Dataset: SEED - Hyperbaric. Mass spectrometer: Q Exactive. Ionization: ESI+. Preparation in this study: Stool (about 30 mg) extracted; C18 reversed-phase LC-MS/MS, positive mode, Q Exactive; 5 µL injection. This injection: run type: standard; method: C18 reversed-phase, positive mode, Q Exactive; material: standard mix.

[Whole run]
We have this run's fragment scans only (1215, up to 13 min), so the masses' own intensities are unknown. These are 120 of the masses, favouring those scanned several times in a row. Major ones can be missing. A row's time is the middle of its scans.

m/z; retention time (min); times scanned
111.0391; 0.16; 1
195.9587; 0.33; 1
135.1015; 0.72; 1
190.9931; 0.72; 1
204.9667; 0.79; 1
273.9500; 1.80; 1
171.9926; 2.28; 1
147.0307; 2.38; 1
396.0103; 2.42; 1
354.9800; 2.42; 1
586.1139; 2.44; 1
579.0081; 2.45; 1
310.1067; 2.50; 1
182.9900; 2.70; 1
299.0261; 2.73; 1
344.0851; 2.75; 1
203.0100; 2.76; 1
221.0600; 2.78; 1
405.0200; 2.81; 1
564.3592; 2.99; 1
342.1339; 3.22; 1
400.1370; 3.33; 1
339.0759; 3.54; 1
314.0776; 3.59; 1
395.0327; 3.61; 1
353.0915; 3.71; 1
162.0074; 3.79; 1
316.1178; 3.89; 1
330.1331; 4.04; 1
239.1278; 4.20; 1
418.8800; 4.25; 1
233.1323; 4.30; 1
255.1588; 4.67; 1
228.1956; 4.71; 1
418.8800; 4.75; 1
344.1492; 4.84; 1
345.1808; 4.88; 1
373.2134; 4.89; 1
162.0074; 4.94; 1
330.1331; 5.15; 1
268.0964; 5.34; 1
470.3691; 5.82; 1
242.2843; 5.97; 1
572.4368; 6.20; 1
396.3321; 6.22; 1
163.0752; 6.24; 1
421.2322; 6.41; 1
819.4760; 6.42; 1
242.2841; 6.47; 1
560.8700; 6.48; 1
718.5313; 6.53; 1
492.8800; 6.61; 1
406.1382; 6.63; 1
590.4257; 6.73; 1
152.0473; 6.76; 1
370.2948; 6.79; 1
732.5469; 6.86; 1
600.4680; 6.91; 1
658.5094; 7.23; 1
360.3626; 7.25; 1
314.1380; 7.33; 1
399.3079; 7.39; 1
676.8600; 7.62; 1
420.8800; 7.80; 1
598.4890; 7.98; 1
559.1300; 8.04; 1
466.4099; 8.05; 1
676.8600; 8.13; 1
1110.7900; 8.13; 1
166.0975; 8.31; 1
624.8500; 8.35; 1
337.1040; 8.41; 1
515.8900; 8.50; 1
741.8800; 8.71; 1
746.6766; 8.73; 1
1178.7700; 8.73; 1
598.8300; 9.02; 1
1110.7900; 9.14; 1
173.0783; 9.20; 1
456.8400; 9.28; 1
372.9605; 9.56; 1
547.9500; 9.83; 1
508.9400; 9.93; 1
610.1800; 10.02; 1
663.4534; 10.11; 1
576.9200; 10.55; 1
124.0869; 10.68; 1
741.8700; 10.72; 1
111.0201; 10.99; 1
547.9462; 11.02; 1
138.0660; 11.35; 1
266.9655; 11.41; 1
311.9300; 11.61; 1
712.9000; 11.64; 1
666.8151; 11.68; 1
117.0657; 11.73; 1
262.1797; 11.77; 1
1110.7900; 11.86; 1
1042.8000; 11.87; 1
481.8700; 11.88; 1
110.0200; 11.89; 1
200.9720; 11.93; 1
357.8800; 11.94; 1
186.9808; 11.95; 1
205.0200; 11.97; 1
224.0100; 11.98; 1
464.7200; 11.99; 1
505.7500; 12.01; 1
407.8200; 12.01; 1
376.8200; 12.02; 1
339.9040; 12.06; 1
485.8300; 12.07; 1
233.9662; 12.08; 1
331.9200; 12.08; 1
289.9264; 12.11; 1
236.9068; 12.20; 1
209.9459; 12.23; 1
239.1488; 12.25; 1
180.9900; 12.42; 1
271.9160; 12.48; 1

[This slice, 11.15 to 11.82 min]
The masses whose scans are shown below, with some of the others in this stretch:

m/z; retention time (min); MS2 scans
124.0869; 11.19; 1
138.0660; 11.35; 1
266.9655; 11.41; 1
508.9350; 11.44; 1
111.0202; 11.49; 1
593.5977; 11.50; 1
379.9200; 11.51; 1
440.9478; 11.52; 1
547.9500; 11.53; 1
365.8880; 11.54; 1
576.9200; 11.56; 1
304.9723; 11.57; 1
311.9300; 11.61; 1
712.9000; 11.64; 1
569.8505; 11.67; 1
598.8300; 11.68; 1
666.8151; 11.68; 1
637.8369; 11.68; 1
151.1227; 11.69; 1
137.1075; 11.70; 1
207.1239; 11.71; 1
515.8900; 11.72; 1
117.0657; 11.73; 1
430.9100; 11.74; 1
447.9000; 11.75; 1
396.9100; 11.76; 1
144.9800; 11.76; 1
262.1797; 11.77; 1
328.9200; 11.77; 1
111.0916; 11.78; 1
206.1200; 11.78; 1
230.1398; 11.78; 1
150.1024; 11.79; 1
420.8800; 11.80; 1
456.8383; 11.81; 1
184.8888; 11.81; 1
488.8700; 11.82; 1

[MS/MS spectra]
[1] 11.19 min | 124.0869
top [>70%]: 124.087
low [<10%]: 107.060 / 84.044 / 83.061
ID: Ion formula C6H10N3+; adduct and structure open. Class: Diazines.
Assigned peaks: m/z 83.061 C4H7N2+; m/z 107.060 C6H7N2+; m/z 124.087 C6H10N3+ (precursor)

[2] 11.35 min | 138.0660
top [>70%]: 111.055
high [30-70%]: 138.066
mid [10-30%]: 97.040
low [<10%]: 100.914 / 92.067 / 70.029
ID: Ion formula C6H8N3O+; adduct and structure open.
Assigned peaks: m/z 70.029 C3H4NO+; m/z 97.040 C4H5N2O+; m/z 111.055 C5H7N2O+; m/z 138.066 C6H8N3O+ (precursor)

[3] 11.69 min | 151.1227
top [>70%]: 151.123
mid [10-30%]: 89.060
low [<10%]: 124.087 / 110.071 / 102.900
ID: C9H15N2+; most likely C9H14N2 as [M+H]+. No structure assigned.

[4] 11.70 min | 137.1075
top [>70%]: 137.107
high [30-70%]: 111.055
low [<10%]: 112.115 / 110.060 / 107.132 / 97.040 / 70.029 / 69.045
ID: Ion formula C8H13N2+; adduct and structure open. This scan alone may not settle the call.

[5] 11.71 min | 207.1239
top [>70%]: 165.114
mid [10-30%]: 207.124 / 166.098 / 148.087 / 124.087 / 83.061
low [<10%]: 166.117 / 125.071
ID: C10H15N4O+; most likely C10H14N4O as [M+H]+. No structure assigned.
Assigned peaks: m/z 83.061 C4H7N2+; m/z 124.087 C6H10N3+; m/z 148.087 C8H10N3+; m/z 165.114 C8H13N4+; m/z 166.098 C8H12N3O+; m/z 207.124 C10H15N4O+ (precursor)

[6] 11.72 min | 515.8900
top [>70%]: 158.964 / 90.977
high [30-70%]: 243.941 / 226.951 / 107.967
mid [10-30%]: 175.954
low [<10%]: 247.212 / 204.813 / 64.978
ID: Likely inorganic or metal-containing ion.

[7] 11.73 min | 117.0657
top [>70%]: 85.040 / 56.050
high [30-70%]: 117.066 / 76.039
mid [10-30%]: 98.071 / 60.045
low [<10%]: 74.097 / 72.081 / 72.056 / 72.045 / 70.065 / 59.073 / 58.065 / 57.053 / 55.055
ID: Ion formula C4H9N2O2+; adduct and structure open.
Assigned peaks: m/z 56.050 C3H6N+; m/z 60.045 C2H6NO+; m/z 76.039 C2H6NO2+; m/z 85.040 C3H5N2O+; m/z 117.066 C4H9N2O2+ (precursor)

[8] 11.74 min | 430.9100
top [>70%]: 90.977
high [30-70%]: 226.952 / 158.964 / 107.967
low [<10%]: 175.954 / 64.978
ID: Likely salt cluster ion.

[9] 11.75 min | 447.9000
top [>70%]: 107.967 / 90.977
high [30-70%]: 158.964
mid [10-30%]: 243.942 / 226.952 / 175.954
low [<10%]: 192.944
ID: Likely inorganic or metal-containing ion.

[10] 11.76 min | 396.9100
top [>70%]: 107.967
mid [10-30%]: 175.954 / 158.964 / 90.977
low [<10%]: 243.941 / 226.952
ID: Likely inorganic or metal-containing ion.

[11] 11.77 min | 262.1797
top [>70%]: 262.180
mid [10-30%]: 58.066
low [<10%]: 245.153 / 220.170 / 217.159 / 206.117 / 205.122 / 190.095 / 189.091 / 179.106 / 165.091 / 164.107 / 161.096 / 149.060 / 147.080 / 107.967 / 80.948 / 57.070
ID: Ion formula C16H24NO2+; adduct and structure open.
Assigned peaks: m/z 57.070 C4H9+; m/z 58.066 C3H8N+; m/z 149.060 C9H9O2+; m/z 161.096 C11H13O+; m/z 189.091 C12H13O2+; m/z 206.117 C12H16NO2+; m/z 220.170 C14H22NO+; m/z 245.153 C16H21O2+; m/z 262.180 C16H24NO2+ (precursor)

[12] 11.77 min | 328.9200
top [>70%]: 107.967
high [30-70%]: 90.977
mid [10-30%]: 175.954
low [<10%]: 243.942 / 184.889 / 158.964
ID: Likely inorganic or metal-containing ion.

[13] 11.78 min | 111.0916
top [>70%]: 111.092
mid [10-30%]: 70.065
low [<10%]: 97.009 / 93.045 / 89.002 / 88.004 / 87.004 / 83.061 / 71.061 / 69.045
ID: Ion formula C6H11N2+; adduct and structure open.
Assigned peaks: m/z 69.045 C3H5N2+; m/z 70.065 C4H8N+; m/z 71.061 C3H7N2+; m/z 83.061 C4H7N2+; m/z 111.092 C6H11N2+ (precursor)

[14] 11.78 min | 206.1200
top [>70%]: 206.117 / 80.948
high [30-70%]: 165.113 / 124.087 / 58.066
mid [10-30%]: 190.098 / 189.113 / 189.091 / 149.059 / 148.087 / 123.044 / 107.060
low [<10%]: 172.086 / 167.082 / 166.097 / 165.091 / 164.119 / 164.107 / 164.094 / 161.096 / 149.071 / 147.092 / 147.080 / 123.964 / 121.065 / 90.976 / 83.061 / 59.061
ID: Unknown.

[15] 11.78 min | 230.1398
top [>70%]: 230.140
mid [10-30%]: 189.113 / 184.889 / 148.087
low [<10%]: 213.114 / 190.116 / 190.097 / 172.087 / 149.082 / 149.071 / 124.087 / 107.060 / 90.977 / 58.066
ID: Ion formula C12H16N5+; adduct and structure open.
Assigned peaks: m/z 58.066 C3H8N+; m/z 107.060 C6H7N2+; m/z 124.087 C6H10N3+; m/z 148.087 C8H10N3+; m/z 149.082 C7H9N4+; m/z 172.087 C10H10N3+; m/z 189.113 C10H13N4+; m/z 213.114 C12H13N4+; m/z 230.140 C12H16N5+ (precursor)

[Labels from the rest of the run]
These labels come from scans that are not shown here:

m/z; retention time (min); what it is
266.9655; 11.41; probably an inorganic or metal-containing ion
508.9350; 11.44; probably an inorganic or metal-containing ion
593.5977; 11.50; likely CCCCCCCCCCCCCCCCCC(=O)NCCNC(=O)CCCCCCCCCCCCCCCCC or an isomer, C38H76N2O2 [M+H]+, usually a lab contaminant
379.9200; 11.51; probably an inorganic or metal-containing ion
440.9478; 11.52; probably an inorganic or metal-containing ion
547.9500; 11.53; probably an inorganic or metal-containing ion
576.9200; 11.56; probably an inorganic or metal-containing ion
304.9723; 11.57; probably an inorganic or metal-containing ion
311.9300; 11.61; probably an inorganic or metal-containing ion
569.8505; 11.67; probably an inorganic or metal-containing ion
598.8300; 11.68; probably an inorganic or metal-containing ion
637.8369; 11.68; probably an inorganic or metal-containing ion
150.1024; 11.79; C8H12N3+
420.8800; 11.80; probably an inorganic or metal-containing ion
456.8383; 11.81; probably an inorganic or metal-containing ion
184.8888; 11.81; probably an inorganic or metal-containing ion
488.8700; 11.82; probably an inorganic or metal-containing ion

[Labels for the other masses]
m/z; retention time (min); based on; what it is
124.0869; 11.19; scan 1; C6H10N3+
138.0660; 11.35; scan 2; C6H8N3O+
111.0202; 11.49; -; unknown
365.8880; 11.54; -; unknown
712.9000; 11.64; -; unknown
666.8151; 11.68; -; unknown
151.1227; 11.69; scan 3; probably C9H14N2 [M+H]+
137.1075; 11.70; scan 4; probably C8H13N2+
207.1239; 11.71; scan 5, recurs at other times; probably C10H14N4O [M+H]+ (perhaps background, or a peak's tail)
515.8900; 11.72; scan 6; probably an inorganic or metal-containing ion
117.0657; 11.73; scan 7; C4H9N2O2+
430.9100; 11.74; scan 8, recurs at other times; probably a salt cluster ion (perhaps background, or a peak's tail)
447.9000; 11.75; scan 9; probably an inorganic or metal-containing ion
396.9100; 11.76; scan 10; probably an inorganic or metal-containing ion
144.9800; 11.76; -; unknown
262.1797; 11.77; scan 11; C16H24NO2+
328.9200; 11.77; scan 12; probably an inorganic or metal-containing ion
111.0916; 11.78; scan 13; C6H11N2+
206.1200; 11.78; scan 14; unknown
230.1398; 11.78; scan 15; C12H16N5+